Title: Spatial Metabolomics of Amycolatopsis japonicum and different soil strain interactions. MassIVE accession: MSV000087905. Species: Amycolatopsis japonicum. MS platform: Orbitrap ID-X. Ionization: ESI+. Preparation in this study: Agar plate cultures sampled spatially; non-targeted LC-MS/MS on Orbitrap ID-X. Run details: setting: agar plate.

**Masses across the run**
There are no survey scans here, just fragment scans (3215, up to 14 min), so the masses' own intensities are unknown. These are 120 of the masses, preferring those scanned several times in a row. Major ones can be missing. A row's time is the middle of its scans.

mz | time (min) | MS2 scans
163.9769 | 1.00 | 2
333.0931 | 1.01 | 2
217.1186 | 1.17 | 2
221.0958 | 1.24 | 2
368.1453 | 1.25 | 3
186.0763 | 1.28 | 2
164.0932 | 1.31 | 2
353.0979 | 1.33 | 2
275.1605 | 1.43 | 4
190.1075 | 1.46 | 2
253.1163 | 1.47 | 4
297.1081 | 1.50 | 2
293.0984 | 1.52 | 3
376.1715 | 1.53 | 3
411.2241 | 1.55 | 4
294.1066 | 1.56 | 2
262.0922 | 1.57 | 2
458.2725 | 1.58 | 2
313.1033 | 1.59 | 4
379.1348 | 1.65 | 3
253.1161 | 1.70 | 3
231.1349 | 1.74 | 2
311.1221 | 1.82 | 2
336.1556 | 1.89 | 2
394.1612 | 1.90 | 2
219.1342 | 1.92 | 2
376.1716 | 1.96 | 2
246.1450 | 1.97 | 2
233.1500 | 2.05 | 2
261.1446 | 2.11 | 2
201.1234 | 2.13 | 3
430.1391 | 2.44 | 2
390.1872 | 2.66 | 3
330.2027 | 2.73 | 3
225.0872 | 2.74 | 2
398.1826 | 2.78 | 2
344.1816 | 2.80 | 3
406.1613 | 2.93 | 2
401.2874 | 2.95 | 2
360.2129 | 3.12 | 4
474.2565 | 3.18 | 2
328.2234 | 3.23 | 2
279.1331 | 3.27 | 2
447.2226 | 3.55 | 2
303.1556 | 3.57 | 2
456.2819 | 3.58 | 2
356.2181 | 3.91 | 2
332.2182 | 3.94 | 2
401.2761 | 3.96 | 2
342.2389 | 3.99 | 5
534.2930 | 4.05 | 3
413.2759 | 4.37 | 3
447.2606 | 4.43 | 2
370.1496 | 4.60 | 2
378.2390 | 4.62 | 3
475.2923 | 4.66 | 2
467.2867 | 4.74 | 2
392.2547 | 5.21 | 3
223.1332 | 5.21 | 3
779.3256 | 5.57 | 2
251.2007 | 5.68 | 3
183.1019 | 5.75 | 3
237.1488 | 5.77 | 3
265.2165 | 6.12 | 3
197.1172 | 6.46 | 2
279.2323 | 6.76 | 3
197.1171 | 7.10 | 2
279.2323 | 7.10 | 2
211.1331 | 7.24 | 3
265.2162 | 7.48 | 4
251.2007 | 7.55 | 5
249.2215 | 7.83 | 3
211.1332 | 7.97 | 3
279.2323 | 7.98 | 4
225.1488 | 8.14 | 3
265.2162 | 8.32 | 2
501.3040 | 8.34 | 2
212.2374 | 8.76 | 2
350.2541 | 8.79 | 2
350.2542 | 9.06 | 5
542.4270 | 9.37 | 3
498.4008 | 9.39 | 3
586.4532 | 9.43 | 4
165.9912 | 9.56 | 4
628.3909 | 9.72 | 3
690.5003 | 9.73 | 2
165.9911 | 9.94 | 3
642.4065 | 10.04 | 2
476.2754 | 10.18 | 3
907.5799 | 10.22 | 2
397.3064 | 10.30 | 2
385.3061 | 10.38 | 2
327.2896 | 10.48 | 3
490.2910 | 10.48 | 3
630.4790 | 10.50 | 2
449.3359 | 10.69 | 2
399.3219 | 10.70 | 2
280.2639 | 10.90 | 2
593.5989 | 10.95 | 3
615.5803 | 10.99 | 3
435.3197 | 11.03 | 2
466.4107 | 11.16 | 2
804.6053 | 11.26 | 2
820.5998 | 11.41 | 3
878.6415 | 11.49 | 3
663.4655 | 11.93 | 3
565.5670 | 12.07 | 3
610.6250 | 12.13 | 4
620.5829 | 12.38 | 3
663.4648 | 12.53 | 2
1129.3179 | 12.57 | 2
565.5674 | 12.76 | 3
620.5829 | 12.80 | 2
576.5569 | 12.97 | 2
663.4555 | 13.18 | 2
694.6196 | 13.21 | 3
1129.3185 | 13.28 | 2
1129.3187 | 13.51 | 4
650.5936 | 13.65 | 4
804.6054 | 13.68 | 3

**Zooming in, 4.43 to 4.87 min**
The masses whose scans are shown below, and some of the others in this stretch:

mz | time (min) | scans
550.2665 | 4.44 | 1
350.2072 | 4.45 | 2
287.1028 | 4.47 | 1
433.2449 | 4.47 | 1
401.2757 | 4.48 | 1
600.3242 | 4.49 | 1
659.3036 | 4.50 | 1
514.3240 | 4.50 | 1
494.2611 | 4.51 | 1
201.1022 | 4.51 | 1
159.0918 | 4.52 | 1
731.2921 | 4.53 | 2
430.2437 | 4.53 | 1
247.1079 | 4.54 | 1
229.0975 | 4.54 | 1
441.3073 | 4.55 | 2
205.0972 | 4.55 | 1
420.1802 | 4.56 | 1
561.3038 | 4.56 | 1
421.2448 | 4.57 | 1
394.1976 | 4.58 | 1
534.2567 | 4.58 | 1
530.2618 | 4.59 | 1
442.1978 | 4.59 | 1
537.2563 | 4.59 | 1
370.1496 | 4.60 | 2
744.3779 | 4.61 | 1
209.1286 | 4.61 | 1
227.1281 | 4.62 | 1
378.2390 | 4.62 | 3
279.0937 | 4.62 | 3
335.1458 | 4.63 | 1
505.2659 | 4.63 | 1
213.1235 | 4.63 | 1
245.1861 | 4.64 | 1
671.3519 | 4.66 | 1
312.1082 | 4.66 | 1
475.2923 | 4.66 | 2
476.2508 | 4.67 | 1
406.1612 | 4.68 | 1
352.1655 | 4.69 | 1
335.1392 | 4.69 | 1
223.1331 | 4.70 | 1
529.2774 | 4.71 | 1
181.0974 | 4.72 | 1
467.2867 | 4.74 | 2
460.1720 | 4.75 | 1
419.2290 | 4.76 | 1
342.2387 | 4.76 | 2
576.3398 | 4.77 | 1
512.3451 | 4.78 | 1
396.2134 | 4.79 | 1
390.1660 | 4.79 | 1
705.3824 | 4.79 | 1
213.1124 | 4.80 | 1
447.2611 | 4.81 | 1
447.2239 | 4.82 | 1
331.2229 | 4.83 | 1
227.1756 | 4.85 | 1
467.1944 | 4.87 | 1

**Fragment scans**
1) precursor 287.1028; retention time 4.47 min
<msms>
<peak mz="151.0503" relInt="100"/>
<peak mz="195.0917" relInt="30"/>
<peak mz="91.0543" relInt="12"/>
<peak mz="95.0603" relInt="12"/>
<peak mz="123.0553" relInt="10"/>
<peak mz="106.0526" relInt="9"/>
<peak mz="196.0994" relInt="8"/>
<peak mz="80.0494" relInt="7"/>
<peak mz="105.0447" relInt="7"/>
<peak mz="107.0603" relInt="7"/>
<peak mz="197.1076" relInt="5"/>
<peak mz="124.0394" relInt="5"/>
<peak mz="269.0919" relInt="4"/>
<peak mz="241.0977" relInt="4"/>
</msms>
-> Likely formula C15H14N2O4 ([M+H]+, ion C15H15N2O4+).
Assigned peaks:
- 80.0494 C5H6N+
- 91.0543 C7H7+
- 95.0603 C5H7N2+
- 105.0447 C6H5N2+
- 107.0603 C6H7N2+
- 123.0553 C6H7N2O+
- 124.0394 C6H6NO2+
- 151.0503 C7H7N2O2+
- 195.0917 C13H11N2+
- 197.1076 C13H13N2+
- 269.0919 C15H13N2O3+

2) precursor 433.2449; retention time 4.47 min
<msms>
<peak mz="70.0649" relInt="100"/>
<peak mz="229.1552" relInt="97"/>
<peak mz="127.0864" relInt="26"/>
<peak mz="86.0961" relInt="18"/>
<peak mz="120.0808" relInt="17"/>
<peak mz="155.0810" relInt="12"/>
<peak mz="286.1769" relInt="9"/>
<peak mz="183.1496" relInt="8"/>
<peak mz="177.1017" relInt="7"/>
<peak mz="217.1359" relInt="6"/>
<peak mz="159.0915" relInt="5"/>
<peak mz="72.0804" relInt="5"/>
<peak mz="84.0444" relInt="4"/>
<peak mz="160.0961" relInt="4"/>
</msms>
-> Likely formula C22H32N4O5 ([M+H]+, ion C22H33N4O5+). Likely class: Polypeptides.
Assigned peaks:
- 70.0649 C4H8N+
- 72.0804 C4H10N+
- 84.0444 C4H6NO+
- 86.0961 C5H12N+
- 120.0808 C8H10N+
- 127.0864 C6H11N2O+
- 155.0810 C7H11N2O2+
- 159.0915 C10H11N2+
- 160.0961 C7H14NO3+
- 177.1017 C10H13N2O+
- 183.1496 C10H19N2O+
- 229.1552 C11H21N2O3+
Possible structures for C22H32N4O5 [M+H]+ (probability):
- CCC(C)C(NC(=O)C1CCCN1C(=O)C(Cc1ccccc1)NC(=O)CN)C(=O)O (in silico) (9%)
- CC(C)CC(NC(=O)C1CCCN1C(=O)C(Cc1ccccc1)NC(=O)CN)C(=O)O (in silico) (4%)
- other (87%)

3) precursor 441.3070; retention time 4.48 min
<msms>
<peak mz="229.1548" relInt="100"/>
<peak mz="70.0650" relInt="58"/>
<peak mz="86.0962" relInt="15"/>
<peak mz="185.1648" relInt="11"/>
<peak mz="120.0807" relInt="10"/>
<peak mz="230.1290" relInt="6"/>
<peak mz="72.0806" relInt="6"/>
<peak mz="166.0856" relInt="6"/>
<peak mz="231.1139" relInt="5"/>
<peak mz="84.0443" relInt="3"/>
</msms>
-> Likely formula C22H40N4O5 ([M+H]+, ion C22H41N4O5+).
Assigned peaks:
- 70.0650 C4H8N+
- 72.0806 C4H10N+
- 86.0962 C5H12N+
- 120.0807 C8H10N+
- 166.0856 C9H12NO2+
- 185.1648 C10H21N2O+
- 229.1548 C11H21N2O3+
- 230.1290 C13H16N3O+

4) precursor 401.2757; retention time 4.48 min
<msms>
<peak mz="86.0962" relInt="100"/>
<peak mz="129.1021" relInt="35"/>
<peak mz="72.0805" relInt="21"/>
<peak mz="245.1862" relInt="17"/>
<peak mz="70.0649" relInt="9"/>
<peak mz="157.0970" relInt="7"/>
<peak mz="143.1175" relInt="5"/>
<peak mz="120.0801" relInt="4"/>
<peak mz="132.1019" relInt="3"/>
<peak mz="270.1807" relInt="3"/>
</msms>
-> Likely formula C19H36N4O5 ([M+H]+, ion C19H37N4O5+). Likely class: Polypeptides.
Assigned peaks:
- 70.0649 C4H8N+
- 72.0805 C4H10N+
- 86.0962 C5H12N+
- 129.1021 C6H13N2O+
- 143.1175 C7H15N2O+
- 157.0970 C7H13N2O2+
- 245.1862 C12H25N2O3+
Possible structures for C19H36N4O5 [M+H]+ (probability):
- CC(C)CC(NC(=O)C(CC(C)C)NC(=O)C(NC(=O)CN)C(C)C)C(=O)O (in silico) (9%)
- CCC(C)C(NC(=O)C(NC(=O)CN)C(C)C)C(=O)NC(CC(C)C)C(=O)O (in silico) (3%)
- other (88%)

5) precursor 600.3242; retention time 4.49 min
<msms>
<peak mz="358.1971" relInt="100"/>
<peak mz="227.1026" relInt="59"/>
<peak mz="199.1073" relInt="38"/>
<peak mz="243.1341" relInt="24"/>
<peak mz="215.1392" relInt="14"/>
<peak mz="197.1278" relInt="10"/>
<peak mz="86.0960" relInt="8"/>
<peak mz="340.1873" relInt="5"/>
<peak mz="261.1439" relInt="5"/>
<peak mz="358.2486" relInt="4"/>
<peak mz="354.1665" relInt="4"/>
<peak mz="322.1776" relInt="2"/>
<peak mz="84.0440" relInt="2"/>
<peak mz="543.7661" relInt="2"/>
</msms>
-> Likely formula C27H45N5O10 ([M+H]+, ion C27H46N5O10+).
Assigned peaks:
- 86.0960 C5H12N+
- 197.1278 C10H17N2O2+
- 199.1073 C9H15N2O3+
- 215.1392 C10H19N2O3+
- 227.1026 C10H15N2O4+
- 243.1341 C11H19N2O4+
- 261.1439 C11H21N2O5+
- 340.1873 C16H26N3O5+
- 358.1971 C16H28N3O6+
- 358.2486 C21H32N3O2+
Possible structures for C27H45N5O10 [M+H]+ (probability):
- CCC(C)C(NC(=O)C(N)CCC(=O)O)C(=O)NC(CCC(=O)O)C(=O)N1CCCC1C(=O)NC(CC(C)C)C(=O)O (in silico) (9%)
- CCC(C)C(NC(=O)C(N)CCC(=O)O)C(=O)NC(CCC(=O)O)C(=O)NC(CC(C)C)C(=O)N1CCCC1C(=O)O (in silico) (6%)
- other (85%)

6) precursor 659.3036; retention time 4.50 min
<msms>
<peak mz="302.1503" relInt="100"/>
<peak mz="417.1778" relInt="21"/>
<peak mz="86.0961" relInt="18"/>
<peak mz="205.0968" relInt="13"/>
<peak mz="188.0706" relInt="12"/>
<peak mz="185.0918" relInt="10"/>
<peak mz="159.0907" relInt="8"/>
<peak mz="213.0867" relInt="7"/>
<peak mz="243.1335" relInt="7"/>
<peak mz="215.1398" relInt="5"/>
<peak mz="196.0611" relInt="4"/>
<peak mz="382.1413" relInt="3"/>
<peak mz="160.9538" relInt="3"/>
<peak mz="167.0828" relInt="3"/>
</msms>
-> Likely formula C31H42N6O10 ([M+H]+, ion C31H43N6O10+). Likely class: Polypeptides.
Assigned peaks:
- 86.0961 C5H12N+
- 159.0907 C10H11N2+
- 185.0918 C8H13N2O3+
- 188.0706 C11H10NO2+
- 205.0968 C11H13N2O2+
- 213.0867 C9H13N2O4+
- 215.1398 C10H19N2O3+
- 243.1335 C11H19N2O4+
- 302.1503 C16H20N3O3+

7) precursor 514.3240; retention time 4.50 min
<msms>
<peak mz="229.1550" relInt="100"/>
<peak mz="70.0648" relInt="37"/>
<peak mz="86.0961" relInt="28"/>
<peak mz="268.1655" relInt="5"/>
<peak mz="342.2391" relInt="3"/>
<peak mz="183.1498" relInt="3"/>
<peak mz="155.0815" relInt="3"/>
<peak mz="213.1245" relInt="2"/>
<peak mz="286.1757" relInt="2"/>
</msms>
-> Likely formula C24H43N5O7 ([M+H]+, ion C24H44N5O7+). Likely class: Polypeptides.
Assigned peaks:
- 70.0648 C4H8N+
- 86.0961 C5H12N+
- 229.1550 C11H21N2O3+
- 268.1655 C13H22N3O3+

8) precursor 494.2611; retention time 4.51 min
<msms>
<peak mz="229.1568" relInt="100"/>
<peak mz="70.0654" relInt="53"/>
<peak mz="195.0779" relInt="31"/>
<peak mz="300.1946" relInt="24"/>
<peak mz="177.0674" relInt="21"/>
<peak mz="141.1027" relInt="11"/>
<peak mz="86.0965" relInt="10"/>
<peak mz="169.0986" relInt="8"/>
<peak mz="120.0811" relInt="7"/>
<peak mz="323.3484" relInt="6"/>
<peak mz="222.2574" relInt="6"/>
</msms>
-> Small ions: 141.1027 C7H13N2O+, 120.0811 C8H10N+, 86.0965 C5H12N+, 70.0654 C4H8N+. Commonly read as 70.0654 (proline immonium), though other structures fit.

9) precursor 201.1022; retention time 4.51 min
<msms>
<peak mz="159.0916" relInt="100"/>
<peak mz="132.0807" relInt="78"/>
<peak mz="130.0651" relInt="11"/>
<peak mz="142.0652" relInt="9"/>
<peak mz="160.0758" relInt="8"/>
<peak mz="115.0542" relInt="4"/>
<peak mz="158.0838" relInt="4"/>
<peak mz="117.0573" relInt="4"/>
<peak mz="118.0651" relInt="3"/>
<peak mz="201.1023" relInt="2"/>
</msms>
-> The ion is C12H13N2O+.
Assigned peaks:
- 115.0542 C9H7+
- 130.0651 C9H8N+
- 132.0807 C9H10N+
- 142.0652 C10H8N+
- 159.0916 C10H11N2+
- 160.0758 C10H10NO+
- 201.1023 C12H13N2O+ precursor

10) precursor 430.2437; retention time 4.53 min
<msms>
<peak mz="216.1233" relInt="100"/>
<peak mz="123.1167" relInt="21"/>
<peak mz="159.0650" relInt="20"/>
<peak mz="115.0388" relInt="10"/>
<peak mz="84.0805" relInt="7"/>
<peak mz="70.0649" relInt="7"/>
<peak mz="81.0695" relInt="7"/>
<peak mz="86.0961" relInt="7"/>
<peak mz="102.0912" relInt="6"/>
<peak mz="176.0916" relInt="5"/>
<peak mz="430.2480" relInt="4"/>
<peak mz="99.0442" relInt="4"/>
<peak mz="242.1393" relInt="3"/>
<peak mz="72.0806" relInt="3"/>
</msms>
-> The ion is C21H36NO8+. Likely class: Carboxylic acids and derivatives.
Assigned peaks:
- 70.0649 C4H8N+
- 81.0695 C6H9+
- 84.0805 C5H10N+
- 86.0961 C5H12N+
- 102.0912 C5H12NO+
- 115.0388 C5H7O3+
- 123.1167 C9H15+
- 159.0650 C7H11O4+
- 176.0916 C7H14NO4+
- 216.1233 C10H18NO4+
- 430.2480 C21H36NO8+ precursor

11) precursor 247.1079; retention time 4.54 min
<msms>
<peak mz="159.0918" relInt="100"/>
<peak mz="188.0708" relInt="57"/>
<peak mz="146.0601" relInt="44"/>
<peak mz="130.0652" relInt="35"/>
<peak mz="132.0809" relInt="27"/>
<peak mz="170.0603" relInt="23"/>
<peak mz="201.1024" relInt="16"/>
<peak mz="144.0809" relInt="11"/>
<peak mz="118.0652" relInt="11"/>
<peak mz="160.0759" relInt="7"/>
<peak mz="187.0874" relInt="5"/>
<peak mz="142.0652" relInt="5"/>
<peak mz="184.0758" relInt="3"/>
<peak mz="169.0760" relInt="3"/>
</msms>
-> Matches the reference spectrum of N-Acetyltryptophan. Formula C13H14N2O3, ion [M+H]+, structure CC(O)=NC(Cc1c[nH]c2ccccc12)C(=O)O. Class: Organic acids and derivatives > Carboxylic acids and derivatives.
Assigned peaks:
- 118.0652 C8H8N+ from *c1c[nH]c2ccccc12
- 130.0652 C9H8N+ indolylmethyl (quinolinium)
- 132.0809 C9H10N+ from *Cc1c[nH]c2ccccc12
- 142.0652 C10H8N+
- 144.0809 C10H10N+
- 146.0601 C9H8NO+
- 159.0918 C10H11N2+ tryptophan immonium
- 160.0759 C10H10NO+
- 169.0760 C11H9N2+
- 170.0603 C11H8NO+
- 184.0758 C12H10NO+
- 187.0874 C11H11N2O+
- 188.0708 C11H10NO2+ from *C(Cc1c[nH]c2ccccc12)C(=O)O
- 201.1024 C12H13N2O+

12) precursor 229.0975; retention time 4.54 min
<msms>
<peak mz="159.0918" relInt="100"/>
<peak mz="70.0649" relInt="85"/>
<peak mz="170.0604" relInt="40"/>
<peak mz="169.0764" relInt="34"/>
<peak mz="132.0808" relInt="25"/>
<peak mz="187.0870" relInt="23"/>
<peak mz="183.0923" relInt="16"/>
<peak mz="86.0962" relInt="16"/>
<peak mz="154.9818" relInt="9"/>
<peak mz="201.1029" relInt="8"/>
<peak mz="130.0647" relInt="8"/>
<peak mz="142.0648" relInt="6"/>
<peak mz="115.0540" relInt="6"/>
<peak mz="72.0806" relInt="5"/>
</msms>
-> The ion is C13H13N2O2+. Likely class: Carboxylic acids and derivatives.
Assigned peaks:
- 70.0649 C4H8N+
- 115.0540 C9H7+
- 130.0647 C9H8N+
- 132.0808 C9H10N+
- 142.0648 C10H8N+
- 159.0918 C10H11N2+
- 169.0764 C11H9N2+
- 170.0604 C11H8NO+
- 183.0923 C12H11N2+
- 187.0870 C11H11N2O+
- 201.1029 C12H13N2O+

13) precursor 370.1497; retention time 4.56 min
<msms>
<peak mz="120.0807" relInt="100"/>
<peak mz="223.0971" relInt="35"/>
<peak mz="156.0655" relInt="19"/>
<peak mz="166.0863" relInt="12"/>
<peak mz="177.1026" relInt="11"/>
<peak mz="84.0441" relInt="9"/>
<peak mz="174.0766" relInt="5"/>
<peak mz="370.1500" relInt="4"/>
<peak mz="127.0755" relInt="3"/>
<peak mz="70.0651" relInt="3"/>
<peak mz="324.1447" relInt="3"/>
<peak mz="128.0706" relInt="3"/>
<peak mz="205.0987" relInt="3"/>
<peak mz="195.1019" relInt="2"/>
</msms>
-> Ion formula probably C17H24NO8+. Likely class: Carboxylic acids and derivatives. A better scan would help confirm this.
Assigned peaks:
- 84.0441 C4H6NO+
- 120.0807 C8H10N+
- 156.0655 C7H10NO3+
- 166.0863 C9H12NO2+
- 174.0766 C7H12NO4+
- 223.0971 C12H15O4+
- 370.1500 C17H24NO8+ precursor

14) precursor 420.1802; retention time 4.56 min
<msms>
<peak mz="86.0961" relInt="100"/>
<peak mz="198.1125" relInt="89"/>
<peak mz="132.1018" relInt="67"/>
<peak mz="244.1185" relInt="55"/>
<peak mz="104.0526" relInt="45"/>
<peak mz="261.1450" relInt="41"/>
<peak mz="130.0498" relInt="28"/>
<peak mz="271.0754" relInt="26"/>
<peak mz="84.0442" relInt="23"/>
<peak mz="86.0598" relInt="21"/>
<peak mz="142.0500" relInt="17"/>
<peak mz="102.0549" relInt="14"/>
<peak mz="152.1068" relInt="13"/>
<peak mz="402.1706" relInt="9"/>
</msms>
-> Likely formula C17H29N3O7S ([M+H]+, ion C17H30N3O7S+). Likely class: Carboxylic acids and derivatives.
Assigned peaks:
- 84.0442 C4H6NO+
- 86.0598 C4H8NO+
- 86.0961 C5H12N+
- 102.0549 C4H8NO2+
- 104.0526 C4H10NS+
- 130.0498 C5H8NO3+
- 132.1018 C6H14NO2+
- 142.0500 C6H8NO3+
- 152.1068 C9H14NO+
- 198.1125 C10H16NO3+
- 244.1185 C11H18NO5+
- 261.1450 C11H21N2O5+
- 271.0754 C11H15N2O4S+
- 402.1706 C17H28N3O6S+

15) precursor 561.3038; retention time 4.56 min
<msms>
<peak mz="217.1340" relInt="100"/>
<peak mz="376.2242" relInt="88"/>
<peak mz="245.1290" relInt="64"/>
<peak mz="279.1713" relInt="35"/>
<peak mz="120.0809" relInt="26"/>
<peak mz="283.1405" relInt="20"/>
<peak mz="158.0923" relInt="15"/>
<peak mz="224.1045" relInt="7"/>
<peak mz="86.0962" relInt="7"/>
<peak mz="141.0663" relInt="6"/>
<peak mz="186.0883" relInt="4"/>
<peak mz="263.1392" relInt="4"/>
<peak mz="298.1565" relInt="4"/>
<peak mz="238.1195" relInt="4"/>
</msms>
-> Likely formula C27H40N6O7 ([M+H]+, ion C27H41N6O7+). Likely class: Polypeptides.
Assigned peaks:
- 86.0962 C5H12N+
- 120.0809 C8H10N+
- 141.0663 C6H9N2O2+
- 158.0923 C6H12N3O2+
- 217.1340 C13H17N2O+
- 245.1290 C14H17N2O2+
- 263.1392 C14H19N2O3+
- 279.1713 C15H23N2O3+
- 283.1405 C12H19N4O4+

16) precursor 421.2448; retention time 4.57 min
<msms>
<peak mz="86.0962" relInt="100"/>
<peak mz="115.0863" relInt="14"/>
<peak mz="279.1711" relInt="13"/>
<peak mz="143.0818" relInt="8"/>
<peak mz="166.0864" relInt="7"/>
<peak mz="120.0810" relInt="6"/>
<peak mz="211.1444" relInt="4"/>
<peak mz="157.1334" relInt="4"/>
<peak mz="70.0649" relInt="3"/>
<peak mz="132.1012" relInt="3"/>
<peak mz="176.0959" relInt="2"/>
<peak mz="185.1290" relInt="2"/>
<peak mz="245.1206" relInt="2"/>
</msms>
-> Likely formula C21H32N4O5 ([M+H]+, ion C21H33N4O5+).
Assigned peaks:
- 86.0962 C5H12N+
- 115.0863 C5H11N2O+
- 120.0810 C8H10N+
- 143.0818 C6H11N2O2+
- 166.0864 C9H12NO2+
- 279.1711 C15H23N2O3+

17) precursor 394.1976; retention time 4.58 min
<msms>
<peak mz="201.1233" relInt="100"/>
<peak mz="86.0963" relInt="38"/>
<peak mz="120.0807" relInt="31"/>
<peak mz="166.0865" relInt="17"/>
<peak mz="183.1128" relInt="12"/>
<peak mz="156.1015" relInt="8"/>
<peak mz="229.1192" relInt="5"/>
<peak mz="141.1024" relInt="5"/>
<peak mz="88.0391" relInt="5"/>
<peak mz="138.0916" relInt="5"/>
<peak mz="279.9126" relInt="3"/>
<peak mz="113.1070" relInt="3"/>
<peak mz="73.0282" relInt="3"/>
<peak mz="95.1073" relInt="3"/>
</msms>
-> [M+H]+ of C19H27N3O6; a weak lead is Asp-Ile-Phe, CCC(C)C(NC(=O)C(N)CC(=O)O)C(=O)NC(Cc1ccccc1)C(=O)O or something close to it. Likely class: Polypeptides.
Assigned peaks:
- 86.0963 C5H12N+
- 88.0391 C3H6NO2+
- 120.0807 C8H10N+
- 138.0916 C8H12NO+
- 141.1024 C7H13N2O+
- 156.1015 C8H14NO2+
- 166.0865 C9H12NO2+
- 183.1128 C9H15N2O2+
- 201.1233 C9H17N2O3+

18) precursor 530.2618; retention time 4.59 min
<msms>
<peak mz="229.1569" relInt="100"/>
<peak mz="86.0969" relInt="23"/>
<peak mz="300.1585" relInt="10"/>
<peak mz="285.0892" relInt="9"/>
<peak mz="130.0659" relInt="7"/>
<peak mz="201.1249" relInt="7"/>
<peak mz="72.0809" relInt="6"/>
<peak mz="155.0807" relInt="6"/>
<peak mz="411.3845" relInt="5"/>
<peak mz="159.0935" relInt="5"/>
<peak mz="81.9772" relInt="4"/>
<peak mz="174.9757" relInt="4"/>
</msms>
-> Small ions: 86.0969 C5H12N+, 72.0809 C4H10N+. Commonly read as 86.0969 (leucine or isoleucine immonium), though other structures fit.

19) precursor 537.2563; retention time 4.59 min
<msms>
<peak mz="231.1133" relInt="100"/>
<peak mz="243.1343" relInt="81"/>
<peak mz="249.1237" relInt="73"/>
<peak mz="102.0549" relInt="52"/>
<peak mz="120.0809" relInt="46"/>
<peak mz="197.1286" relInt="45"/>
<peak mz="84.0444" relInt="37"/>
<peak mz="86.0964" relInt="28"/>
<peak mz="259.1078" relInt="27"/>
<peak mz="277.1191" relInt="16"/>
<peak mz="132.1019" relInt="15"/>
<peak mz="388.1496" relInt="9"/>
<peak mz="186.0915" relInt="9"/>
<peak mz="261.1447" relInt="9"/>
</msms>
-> Likely formula C25H36N4O9 ([M+H]+, ion C25H37N4O9+). Likely class: Polypeptides.
Assigned peaks:
- 84.0444 C4H6NO+
- 86.0964 C5H12N+
- 102.0549 C4H8NO2+
- 120.0809 C8H10N+
- 132.1019 C6H14NO2+
- 186.0915 C12H12NO+
- 197.1286 C10H17N2O2+
- 231.1133 C13H15N2O2+
- 243.1343 C11H19N2O4+
- 249.1237 C13H17N2O3+
- 259.1078 C14H15N2O3+
- 261.1447 C11H21N2O5+
- 277.1191 C14H17N2O4+
- 388.1496 C19H22N3O6+
Possible structures for C25H36N4O9 [M+H]+ (probability):
- CCC(C)C(NC(=O)C(CCC(=O)O)NC(=O)C(CCC(=O)O)NC(=O)C(N)Cc1ccccc1)C(=O)O (11%)
- CC(C)CC(NC(=O)C(CCC(=O)O)NC(=O)C(Cc1ccccc1)NC(=O)C(N)CCC(=O)O)C(=O)O (in silico) (5%)
- CCC(C)C(NC(=O)C(CCC(=O)O)NC(=O)C(Cc1ccccc1)NC(=O)C(N)CCC(=O)O)C(=O)O (in silico) (3%)
- CC(C)CC(NC(=O)C(CCC(=O)O)NC(=O)C(CCC(=O)O)NC(=O)C(N)Cc1ccccc1)C(=O)O (in silico) (3%)
- other (78%)

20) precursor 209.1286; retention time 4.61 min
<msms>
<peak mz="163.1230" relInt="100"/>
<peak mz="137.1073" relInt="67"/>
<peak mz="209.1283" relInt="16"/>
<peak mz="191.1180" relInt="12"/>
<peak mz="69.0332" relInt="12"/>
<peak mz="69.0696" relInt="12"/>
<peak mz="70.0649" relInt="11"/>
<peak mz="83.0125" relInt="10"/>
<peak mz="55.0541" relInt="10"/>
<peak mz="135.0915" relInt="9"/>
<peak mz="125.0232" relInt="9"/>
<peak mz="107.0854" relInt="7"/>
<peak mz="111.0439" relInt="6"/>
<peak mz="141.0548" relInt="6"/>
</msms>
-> The ion is C11H17N2O2+.
Assigned peaks:
- 55.0541 C4H7+
- 69.0332 C4H5O+
- 69.0696 C5H9+
- 70.0649 C4H8N+
- 83.0125 C4H3O2+
- 107.0854 C8H11+
- 111.0439 C6H7O2+
- 135.0915 C8H11N2+
- 137.1073 C8H13N2+
- 163.1230 C10H15N2+
- 191.1180 C11H15N2O+
- 209.1283 C11H17N2O2+ precursor

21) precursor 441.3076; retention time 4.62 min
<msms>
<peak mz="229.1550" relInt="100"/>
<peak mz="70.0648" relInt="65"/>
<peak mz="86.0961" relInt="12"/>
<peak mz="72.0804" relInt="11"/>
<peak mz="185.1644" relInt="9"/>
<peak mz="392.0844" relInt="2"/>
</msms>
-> Likely formula C22H40N4O5 ([M+H]+, ion C22H41N4O5+).
Assigned peaks:
- 70.0648 C4H8N+
- 72.0804 C4H10N+
- 86.0961 C5H12N+
- 185.1644 C10H21N2O+
- 229.1550 C11H21N2O3+
Possible structures for C22H40N4O5 [M+H]+ (probability):
- CCC(C)C(N)C(=O)NC(C(=O)N1CCCC1C(=O)NC(C(=O)O)C(C)CC)C(C)C (in silico) (13%)
- other (87%)

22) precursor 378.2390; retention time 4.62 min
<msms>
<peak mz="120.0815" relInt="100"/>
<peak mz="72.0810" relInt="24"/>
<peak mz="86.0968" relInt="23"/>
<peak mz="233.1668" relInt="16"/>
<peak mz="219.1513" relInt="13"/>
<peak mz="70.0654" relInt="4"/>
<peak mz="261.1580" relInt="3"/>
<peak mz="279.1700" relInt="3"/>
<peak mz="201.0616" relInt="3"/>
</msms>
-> Likely formula C20H31N3O4 ([M+H]+, ion C20H32N3O4+).
Assigned peaks:
- 72.0810 C4H10N+
- 86.0968 C5H12N+
- 120.0815 C8H10N+
Possible structures for C20H31N3O4 [M+H]+ (probability):
- Phe-Val-Ile, CCC(C)C(NC(=O)C(NC(=O)C(N)Cc1ccccc1)C(C)C)C(=O)O (5%)
- Phe-Leu-Val, CC(C)CC(NC(=O)C(N)Cc1ccccc1)C(=O)NC(C(=O)O)C(C)C (5%)
- Phe-Ile-Val, CCC(C)C(NC(=O)C(N)Cc1ccccc1)C(=O)NC(C(=O)O)C(C)C (4%)
- other (86%)

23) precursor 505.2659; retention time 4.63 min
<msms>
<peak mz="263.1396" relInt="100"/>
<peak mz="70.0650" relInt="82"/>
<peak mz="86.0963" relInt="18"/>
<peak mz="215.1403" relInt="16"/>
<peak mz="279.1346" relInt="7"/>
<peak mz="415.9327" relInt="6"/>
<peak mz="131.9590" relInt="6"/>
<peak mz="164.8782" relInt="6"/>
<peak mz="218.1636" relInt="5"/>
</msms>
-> Likely formula C25H36N4O7 ([M+H]+, ion C25H37N4O7+).
Assigned peaks:
- 70.0650 C4H8N+
- 86.0963 C5H12N+
- 263.1396 C14H19N2O3+
- 279.1346 C14H19N2O4+

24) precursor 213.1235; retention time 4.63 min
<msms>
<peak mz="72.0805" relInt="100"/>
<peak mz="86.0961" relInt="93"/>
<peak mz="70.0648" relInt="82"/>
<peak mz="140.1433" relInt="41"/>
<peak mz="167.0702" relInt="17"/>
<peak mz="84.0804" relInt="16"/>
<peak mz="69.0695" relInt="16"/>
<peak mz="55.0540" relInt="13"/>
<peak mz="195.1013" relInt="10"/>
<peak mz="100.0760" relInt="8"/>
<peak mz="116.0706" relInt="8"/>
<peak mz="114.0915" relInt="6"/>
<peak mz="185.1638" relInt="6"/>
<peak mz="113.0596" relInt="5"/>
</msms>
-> Likely formula C10H16N2O3 ([M+H]+, ion C10H17N2O3+). Likely class: Carboxylic acids and derivatives.
Assigned peaks:
- 55.0540 C4H7+
- 69.0695 C5H9+
- 70.0648 C4H8N+
- 72.0805 C4H10N+
- 84.0804 C5H10N+
- 86.0961 C5H12N+
- 100.0760 C5H10NO+
- 113.0596 C6H9O2+
- 114.0915 C6H12NO+
- 116.0706 C5H10NO2+
- 167.0702 C9H11O3+
Possible structures for C10H16N2O3 [M+H]+ (probability):
- Pro-Pro, O=C(O)C1CCCN1C(=O)C1CCCN1 (36%)
- other (64%)

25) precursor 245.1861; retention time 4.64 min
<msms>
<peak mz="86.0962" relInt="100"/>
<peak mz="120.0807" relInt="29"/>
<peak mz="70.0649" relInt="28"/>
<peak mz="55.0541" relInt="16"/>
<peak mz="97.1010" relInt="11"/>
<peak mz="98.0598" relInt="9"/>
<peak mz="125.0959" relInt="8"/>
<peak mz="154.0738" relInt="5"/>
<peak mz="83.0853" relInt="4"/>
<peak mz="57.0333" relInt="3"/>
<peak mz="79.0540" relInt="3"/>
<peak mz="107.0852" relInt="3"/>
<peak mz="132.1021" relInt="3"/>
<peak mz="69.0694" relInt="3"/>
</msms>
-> The ion is C12H25N2O3+. Likely class: Carboxylic acids and derivatives. Possibly formed in the source.
Assigned peaks:
- 55.0541 C4H7+
- 70.0649 C4H8N+
- 86.0962 C5H12N+
- 97.1010 C7H13+
- 98.0598 C5H8NO+
- 120.0807 C8H10N+
- 125.0959 C8H13O+

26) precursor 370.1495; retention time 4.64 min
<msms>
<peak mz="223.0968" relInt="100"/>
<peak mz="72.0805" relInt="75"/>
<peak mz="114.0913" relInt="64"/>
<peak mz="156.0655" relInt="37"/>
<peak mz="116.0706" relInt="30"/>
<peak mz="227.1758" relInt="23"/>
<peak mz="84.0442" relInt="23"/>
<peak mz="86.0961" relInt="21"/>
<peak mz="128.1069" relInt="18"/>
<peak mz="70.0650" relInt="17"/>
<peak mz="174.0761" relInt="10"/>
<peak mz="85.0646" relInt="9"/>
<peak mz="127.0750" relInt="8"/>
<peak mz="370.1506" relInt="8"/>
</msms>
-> Ion formula probably C17H24NO8+.
Assigned peaks:
- 70.0650 C4H8N+
- 72.0805 C4H10N+
- 84.0442 C4H6NO+
- 85.0646 C5H9O+
- 86.0961 C5H12N+
- 114.0913 C6H12NO+
- 116.0706 C5H10NO2+
- 127.0750 C7H11O2+
- 128.1069 C7H14NO+
- 156.0655 C7H10NO3+
- 174.0761 C7H12NO4+
- 223.0968 C12H15O4+
- 370.1506 C17H24NO8+ precursor

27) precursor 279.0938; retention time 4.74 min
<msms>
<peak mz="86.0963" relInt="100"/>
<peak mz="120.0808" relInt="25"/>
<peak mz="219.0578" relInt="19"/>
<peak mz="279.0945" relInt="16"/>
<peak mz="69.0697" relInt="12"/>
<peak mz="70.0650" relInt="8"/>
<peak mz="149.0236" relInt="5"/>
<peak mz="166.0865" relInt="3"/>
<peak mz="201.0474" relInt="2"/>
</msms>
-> Formula candidates: C8H15N4O7+, score 0.67. Top candidate: [M+H]+ of C8H14N4O7. Under C8H15N4O7+: assigned product ions: 86.0963 C5H12N+, 70.0650 C4H8N+, 69.0697 C5H9+.

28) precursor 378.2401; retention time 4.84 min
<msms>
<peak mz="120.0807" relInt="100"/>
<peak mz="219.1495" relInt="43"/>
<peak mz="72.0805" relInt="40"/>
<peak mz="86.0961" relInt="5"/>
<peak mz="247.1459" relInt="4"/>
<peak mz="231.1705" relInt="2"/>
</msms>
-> [M+H]+ of C20H31N3O4; a weak lead is Phe-Leu-Val, CC(C)CC(NC(=O)C(N)Cc1ccccc1)C(=O)NC(C(=O)O)C(C)C or something close to it. Likely class: Polypeptides.
Assigned peaks:
- 72.0805 C4H10N+
- 86.0961 C5H12N+
- 120.0807 C8H10N+
- 219.1495 C13H19N2O+

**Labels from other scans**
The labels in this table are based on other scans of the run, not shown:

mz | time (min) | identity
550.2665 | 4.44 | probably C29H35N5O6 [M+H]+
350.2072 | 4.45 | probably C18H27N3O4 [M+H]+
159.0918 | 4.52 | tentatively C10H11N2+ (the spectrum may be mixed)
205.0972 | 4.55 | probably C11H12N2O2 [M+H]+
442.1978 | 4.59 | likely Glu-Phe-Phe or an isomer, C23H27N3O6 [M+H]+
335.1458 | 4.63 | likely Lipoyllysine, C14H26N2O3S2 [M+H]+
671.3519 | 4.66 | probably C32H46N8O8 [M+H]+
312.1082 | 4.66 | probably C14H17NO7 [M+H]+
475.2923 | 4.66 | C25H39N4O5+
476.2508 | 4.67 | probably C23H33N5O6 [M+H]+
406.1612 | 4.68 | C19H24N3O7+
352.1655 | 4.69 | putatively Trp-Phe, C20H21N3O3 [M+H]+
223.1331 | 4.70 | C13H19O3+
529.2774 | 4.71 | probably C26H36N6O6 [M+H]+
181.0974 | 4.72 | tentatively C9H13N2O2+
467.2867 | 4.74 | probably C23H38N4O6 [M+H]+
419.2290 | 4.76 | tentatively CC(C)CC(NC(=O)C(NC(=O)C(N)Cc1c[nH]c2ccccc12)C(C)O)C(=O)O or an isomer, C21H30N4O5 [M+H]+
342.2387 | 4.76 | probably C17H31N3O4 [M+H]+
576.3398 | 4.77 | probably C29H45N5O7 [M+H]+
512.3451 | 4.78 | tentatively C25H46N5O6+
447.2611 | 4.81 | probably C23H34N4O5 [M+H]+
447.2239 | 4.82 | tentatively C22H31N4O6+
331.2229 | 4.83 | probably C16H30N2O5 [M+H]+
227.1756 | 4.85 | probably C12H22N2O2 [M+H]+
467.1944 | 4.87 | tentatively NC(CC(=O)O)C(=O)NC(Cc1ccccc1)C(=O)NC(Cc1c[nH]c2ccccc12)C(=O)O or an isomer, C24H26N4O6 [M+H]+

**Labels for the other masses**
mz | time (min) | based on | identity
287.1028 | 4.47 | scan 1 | probably C15H14N2O4 [M+H]+
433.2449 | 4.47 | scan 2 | probably C22H32N4O5 [M+H]+
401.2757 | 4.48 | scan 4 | probably C19H36N4O5 [M+H]+
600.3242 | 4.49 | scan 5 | probably C27H45N5O10 [M+H]+
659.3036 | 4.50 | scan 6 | probably C31H42N6O10 [M+H]+
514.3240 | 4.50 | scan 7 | probably C24H43N5O7 [M+H]+
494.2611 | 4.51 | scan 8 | unlabelled
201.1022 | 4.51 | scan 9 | C12H13N2O+
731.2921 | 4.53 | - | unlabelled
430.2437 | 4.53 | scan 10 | C21H36NO8+
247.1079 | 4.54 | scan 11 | putatively N-Acetyltryptophan, C13H14N2O3 [M+H]+
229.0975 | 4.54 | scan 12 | C13H13N2O2+
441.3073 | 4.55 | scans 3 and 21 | probably C22H40N4O5 [M+H]+
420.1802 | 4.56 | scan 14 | probably C17H29N3O7S [M+H]+
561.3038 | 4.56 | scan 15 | probably C27H40N6O7 [M+H]+
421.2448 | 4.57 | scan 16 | probably C21H32N4O5 [M+H]+
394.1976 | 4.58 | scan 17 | tentatively Asp-Ile-Phe or an isomer, C19H27N3O6 [M+H]+
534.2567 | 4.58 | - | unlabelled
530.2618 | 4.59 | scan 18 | unlabelled
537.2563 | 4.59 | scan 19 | probably C25H36N4O9 [M+H]+
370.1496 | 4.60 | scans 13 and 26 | tentatively C17H24NO8+
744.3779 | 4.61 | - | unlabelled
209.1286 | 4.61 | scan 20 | C11H17N2O2+
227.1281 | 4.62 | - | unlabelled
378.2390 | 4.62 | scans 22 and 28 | tentatively Phe-Leu-Val or an isomer, C20H31N3O4 [M+H]+
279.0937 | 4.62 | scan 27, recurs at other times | unlabelled (perhaps background, or a peak's tail)
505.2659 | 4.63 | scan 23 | probably C25H36N4O7 [M+H]+
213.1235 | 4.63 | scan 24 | probably C10H16N2O3 [M+H]+
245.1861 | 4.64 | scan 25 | C12H25N2O3+
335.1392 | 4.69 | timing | probably [M+H-NH3]+ of the molecule that gives 352.1655 (putatively Trp-Phe)
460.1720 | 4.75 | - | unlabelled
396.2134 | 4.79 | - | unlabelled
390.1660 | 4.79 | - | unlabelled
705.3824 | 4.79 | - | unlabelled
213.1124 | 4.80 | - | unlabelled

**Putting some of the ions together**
- At 4.69 min, 2 masses probably come from one molecule, putatively Trp-Phe (C20H21N3O3): 352.1655 [M+H]+ and 335.1392 [M+H-NH3]+.